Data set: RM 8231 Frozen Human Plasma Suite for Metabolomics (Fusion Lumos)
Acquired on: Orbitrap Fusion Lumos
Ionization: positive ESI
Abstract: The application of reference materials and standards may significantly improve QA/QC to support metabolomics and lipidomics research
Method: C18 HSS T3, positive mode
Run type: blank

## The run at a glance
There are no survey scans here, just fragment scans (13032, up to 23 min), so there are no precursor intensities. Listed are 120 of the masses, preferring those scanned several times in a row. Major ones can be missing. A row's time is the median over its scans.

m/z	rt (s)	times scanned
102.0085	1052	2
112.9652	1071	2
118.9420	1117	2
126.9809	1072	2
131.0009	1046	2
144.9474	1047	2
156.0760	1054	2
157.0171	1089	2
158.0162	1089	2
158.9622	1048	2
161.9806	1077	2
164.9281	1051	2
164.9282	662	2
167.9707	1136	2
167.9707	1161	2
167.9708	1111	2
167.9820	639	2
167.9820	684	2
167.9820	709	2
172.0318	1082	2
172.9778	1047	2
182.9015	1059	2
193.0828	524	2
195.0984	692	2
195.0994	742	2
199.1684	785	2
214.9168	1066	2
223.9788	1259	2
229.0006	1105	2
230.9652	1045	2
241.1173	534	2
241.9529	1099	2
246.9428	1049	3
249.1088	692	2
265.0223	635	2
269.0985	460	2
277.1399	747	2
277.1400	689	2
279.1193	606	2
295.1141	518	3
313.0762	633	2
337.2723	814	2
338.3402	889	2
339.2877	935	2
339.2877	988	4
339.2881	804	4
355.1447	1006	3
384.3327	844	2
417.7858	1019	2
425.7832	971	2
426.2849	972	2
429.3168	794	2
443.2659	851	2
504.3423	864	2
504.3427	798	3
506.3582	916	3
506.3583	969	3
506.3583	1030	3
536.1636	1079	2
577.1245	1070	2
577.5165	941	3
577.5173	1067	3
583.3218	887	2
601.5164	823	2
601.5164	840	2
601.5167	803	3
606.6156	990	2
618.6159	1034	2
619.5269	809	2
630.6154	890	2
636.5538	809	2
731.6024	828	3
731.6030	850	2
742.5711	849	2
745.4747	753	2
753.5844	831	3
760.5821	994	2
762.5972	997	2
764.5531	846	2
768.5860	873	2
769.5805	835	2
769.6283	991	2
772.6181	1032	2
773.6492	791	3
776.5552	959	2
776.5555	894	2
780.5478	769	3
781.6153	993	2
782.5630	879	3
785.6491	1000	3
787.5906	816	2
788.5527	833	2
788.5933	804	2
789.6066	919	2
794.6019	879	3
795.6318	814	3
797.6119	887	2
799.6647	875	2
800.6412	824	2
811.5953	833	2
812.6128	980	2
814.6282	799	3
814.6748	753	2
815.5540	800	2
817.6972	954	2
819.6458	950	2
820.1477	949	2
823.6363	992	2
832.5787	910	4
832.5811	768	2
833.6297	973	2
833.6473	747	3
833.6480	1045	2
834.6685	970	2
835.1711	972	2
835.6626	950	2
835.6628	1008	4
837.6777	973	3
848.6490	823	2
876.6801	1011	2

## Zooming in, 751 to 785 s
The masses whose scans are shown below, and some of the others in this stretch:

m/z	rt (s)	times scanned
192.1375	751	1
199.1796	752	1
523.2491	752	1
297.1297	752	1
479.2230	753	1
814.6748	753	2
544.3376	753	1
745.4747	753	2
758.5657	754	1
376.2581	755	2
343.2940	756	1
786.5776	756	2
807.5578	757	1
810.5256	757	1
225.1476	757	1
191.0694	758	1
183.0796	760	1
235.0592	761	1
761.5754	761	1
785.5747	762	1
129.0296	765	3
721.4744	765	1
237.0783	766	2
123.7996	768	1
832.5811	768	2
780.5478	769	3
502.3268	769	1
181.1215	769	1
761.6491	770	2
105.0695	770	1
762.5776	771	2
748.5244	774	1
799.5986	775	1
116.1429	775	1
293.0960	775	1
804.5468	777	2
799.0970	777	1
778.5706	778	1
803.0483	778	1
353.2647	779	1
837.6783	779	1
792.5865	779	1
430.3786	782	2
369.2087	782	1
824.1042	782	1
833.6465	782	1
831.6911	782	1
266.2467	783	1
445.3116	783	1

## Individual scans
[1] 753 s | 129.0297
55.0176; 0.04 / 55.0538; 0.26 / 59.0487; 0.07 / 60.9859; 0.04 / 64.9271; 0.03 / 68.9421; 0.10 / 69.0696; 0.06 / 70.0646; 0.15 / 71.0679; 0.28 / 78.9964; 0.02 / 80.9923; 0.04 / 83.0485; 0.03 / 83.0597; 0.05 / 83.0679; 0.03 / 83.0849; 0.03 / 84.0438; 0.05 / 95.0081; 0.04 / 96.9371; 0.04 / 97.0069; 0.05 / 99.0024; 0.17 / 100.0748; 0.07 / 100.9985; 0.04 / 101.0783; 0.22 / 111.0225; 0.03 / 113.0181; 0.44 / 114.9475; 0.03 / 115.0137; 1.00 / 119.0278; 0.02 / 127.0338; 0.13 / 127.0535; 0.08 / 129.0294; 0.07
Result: Probably not a sample metabolite as such: magnesium adduct ion, MgC6H5N2+. Estimated probability 0.91.

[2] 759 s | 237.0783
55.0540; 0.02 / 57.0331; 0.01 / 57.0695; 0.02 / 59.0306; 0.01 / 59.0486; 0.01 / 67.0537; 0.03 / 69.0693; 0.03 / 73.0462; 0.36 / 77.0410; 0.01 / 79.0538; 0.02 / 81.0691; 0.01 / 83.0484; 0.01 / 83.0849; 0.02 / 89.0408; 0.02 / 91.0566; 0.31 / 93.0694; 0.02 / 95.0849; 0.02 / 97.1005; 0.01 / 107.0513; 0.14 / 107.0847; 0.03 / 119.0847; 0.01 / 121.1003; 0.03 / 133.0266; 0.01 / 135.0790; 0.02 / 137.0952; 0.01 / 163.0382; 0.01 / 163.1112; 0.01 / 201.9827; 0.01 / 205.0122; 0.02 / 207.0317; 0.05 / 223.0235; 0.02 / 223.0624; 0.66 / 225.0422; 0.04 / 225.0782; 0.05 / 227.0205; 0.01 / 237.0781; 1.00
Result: Likely siloxane background ion. Estimated probability 0.95.

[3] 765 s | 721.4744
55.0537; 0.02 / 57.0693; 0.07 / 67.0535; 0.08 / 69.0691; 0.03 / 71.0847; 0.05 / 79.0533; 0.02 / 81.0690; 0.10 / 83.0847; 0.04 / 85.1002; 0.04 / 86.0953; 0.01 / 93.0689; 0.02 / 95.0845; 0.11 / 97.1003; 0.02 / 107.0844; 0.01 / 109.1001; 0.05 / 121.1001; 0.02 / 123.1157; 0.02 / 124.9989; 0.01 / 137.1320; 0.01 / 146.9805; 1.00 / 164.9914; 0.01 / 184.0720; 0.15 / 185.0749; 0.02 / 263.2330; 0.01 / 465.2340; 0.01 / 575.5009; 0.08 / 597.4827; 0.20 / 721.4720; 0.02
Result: Ion formula C39H71NaO8P+; adduct and structure open. Another ion of the same compound would help confirm this. Estimated probability 0.91.

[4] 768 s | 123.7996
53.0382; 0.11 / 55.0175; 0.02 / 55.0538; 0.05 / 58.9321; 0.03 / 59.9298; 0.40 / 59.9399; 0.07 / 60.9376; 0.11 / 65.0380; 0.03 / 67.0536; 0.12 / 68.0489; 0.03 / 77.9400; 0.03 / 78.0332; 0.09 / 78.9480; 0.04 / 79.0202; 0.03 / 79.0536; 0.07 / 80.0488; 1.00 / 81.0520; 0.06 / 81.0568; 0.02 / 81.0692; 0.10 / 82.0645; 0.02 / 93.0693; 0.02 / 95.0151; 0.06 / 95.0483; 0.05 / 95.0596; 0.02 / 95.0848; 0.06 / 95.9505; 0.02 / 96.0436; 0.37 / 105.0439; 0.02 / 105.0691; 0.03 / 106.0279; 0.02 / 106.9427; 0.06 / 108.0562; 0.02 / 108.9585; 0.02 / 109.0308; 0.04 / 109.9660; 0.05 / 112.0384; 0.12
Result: Unassigned.

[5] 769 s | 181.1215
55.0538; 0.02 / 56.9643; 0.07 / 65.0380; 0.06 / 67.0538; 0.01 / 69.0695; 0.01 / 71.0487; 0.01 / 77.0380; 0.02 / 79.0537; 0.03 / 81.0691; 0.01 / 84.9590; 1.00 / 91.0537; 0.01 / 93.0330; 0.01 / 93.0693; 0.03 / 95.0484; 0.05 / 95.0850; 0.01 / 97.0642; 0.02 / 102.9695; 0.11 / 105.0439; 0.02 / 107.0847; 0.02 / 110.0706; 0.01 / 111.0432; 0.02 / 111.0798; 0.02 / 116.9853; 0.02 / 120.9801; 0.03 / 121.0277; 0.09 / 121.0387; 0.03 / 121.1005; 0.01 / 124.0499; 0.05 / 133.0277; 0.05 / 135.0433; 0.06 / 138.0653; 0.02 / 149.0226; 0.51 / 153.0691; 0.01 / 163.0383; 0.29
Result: Tentative composition C11H17O2+. This spectrum alone may not be enough to confirm it. Much of the strong signal is not assigned to this ion.

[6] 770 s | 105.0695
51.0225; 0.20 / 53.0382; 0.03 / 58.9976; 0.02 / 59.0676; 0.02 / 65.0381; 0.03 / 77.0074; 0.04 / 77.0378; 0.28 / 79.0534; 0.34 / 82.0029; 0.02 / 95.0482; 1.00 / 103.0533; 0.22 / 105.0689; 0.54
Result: Mass differences fit C2H4 to 77.0378. Assigned ions: 79.0534 C6H7+, 77.0378 C6H5+, 51.0225 C4H3+. Ion formula C8H9+; adduct and structure open.

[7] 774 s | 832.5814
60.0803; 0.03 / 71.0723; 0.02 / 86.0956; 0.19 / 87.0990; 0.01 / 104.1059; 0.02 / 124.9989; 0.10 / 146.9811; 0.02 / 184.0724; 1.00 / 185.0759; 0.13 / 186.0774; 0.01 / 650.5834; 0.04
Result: Assigned ions: 650.5834 C44H76NO2+, 184.0724 C5H15NO4P+, 124.9989 C2H6O4P+, 86.0956 C5H12N+. Likely formula C48H82NO8P ([M+H]+, ion C48H83NO8P+). Estimated probability 0.98. Likely class: Glycerophospholipids.

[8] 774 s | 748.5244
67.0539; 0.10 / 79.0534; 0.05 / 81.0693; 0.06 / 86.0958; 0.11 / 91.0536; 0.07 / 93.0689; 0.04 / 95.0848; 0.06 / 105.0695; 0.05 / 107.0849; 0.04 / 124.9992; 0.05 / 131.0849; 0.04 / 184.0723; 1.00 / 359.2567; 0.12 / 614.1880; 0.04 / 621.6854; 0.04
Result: Fragments: 359.2567 C23H35O3+, 184.0723 C5H15NO4P+, 91.0536 C7H7+, 86.0958 C5H12N+, 81.0693 C6H9+, 67.0539 C5H7+. Ion formula C43H75NO7P+; adduct and structure open. Estimated probability 0.96. Likely class: Glycerophospholipids.

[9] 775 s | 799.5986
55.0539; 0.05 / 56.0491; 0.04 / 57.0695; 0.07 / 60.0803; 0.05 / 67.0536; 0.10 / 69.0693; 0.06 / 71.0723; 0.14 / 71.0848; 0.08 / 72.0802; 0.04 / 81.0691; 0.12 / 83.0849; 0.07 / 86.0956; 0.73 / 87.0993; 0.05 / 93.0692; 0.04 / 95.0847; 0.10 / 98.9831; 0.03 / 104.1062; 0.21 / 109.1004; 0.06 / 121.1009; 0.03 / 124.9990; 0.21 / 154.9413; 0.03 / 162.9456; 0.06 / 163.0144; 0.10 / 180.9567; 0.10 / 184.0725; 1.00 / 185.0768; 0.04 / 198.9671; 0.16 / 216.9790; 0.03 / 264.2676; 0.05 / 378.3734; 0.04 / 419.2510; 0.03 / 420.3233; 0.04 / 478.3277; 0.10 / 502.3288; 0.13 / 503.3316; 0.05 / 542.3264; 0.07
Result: By mass alone: 104.1062 C5H14NO+, 95.0847 C7H11+, 86.0956 C5H12N+, 81.0691 C6H9+, 67.0536 C5H7+. Often a marker: 104.1062 (choline); isomers are possible.

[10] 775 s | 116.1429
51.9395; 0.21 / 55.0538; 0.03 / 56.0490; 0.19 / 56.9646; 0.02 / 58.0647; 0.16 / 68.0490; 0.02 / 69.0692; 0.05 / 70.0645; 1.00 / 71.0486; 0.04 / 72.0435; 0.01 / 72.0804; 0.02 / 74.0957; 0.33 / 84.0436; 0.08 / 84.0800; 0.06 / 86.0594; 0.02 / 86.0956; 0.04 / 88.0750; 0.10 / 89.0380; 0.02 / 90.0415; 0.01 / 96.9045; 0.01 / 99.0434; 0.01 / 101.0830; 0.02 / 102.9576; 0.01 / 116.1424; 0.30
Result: Mass differences fit C3H6 to 74.0957. Fragment formulas: 74.0957 C4H12N+, 58.0647 C3H8N+. Tentative composition C7H18N+. Much of the strong signal is not assigned to this ion.

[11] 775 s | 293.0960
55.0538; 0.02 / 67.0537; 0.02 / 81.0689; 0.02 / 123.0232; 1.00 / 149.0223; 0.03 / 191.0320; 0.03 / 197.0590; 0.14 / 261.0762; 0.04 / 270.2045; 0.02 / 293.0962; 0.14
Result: Fragment formulas: 197.0590 C13H9O2+, 123.0232 C7H4FO+. Likely formula C19H13FO2 ([M+H]+, ion C19H14FO2+). Estimated probability 0.96.
Possible structures for C19H13FO2 [M+H]+ (probability): 0.13 (2-fluorophenyl)-(4-phenoxyphenyl)methanone, O=C(c1ccc(Oc2ccccc2)cc1)c1ccccc1F; 0.05 (4-fluorophenyl)-(4-phenoxyphenyl)methanone, O=C(c1ccc(F)cc1)c1ccc(Oc2ccccc2)cc1; 0.82 none of these

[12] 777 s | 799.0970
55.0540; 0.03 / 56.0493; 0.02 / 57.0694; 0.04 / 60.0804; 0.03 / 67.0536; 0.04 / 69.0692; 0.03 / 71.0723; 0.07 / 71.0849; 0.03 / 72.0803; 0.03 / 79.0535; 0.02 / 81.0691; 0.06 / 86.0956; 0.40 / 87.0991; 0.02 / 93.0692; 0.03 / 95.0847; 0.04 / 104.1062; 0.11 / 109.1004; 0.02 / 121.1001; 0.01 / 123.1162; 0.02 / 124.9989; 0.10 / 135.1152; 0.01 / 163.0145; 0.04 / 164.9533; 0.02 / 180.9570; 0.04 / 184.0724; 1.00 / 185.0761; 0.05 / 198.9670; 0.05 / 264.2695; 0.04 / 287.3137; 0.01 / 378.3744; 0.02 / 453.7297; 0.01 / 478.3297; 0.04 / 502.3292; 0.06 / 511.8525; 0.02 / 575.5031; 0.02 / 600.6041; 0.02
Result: By mass alone: 104.1062 C5H14NO+, 86.0956 C5H12N+, 81.0691 C6H9+.

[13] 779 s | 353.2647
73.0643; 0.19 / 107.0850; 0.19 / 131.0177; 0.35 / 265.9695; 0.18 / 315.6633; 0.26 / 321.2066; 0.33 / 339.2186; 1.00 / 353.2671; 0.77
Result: By mass alone: 107.0850 C8H11+, 73.0643 C4H9O+.

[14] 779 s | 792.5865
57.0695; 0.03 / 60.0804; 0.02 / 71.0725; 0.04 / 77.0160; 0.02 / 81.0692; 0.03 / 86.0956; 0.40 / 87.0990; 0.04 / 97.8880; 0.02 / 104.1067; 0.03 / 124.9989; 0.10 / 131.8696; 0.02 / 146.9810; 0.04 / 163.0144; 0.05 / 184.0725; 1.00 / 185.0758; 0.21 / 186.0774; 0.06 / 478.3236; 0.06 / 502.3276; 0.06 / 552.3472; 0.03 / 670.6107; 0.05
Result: Assigned ions: 184.0725 C5H15NO4P+, 124.9989 C2H6O4P+, 86.0956 C5H12N+. Probably PC O-38:6, C46H82NO7P, as [M+H]+. Estimated probability 0.87.

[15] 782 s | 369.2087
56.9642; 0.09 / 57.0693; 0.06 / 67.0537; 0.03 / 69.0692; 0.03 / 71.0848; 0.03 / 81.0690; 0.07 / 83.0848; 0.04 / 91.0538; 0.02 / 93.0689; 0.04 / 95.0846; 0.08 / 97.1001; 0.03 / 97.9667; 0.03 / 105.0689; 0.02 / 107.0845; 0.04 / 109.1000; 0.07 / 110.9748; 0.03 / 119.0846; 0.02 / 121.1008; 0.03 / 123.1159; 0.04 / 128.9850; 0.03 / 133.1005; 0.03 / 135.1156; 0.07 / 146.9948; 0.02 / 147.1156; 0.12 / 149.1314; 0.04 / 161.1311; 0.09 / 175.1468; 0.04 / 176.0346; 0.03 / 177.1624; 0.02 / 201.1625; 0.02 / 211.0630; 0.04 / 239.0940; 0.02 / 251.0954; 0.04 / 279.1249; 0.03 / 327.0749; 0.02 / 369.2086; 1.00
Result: By mass alone: 161.1311 C12H17+, 147.1156 C11H15+, 109.1000 C8H13+, 95.0846 C7H11+, 81.0690 C6H9+.

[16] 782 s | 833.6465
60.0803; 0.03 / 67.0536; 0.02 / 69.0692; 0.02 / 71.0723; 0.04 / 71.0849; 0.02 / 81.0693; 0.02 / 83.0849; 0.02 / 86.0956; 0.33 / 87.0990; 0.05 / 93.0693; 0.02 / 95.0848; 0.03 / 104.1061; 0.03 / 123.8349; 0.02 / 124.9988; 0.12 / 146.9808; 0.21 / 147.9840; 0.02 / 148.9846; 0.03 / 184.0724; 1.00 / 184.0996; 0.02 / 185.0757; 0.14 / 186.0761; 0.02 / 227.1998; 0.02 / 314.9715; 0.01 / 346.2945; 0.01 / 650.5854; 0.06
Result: Fragments: 146.9808 C2H5NaO4P+, 86.0956 C5H12N+. Tentative composition C47H91N2NaO6P+. Estimated probability 0.67.

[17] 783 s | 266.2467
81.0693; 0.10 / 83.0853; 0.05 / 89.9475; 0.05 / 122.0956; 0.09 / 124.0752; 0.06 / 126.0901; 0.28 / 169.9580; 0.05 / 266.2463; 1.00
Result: Fragments: 126.0901 C7H12NO+, 124.0752 C7H10NO+, 122.0956 C8H12N+, 81.0693 C6H9+. Ion formula C17H32NO+; adduct and structure open. Estimated probability 0.98.

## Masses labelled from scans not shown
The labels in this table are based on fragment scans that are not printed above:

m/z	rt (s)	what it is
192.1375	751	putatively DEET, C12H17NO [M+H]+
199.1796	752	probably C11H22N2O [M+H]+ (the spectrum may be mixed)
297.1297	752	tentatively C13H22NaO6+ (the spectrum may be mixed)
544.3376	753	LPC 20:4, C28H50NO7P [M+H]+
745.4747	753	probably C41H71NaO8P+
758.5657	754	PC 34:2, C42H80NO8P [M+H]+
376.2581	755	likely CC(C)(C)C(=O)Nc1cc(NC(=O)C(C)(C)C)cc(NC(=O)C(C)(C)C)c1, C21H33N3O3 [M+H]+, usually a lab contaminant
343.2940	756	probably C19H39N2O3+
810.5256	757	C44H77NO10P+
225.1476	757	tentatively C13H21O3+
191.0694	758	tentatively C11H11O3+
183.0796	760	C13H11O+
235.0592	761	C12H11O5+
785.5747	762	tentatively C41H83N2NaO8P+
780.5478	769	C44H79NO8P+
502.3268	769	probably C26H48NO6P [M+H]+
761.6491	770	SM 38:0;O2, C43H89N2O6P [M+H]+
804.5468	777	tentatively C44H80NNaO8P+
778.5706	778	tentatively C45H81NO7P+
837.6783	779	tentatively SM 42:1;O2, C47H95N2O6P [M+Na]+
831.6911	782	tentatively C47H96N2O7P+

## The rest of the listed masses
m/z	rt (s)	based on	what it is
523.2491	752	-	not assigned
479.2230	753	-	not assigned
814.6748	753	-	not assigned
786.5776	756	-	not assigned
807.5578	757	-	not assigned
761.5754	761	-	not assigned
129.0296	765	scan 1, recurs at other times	probably a magnesium adduct ion (perhaps background, or a peak's tail)
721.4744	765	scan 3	probably C39H71NaO8P+
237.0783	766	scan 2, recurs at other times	probably a siloxane background ion (perhaps background, or a peak's tail)
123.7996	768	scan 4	not assigned
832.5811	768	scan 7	probably C48H82NO8P [M+H]+
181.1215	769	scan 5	tentatively C11H17O2+ (the spectrum may be mixed)
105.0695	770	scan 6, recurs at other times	probably C8H9+ (perhaps background, or a peak's tail)
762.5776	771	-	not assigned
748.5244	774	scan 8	C43H75NO7P+
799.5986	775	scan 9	not assigned
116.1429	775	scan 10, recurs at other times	tentatively C7H18N+ (the spectrum may be mixed) (perhaps background, or a peak's tail)
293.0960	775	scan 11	probably C19H13FO2 [M+H]+
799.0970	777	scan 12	not assigned
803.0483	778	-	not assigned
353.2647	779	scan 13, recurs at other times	not assigned (perhaps background, or a peak's tail)
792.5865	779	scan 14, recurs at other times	likely PC O-38:6, C46H82NO7P [M+H]+ (perhaps background, or a peak's tail)
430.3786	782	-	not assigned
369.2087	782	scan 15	not assigned
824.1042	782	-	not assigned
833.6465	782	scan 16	tentatively C47H91N2NaO6P+
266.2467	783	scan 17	C17H32NO+
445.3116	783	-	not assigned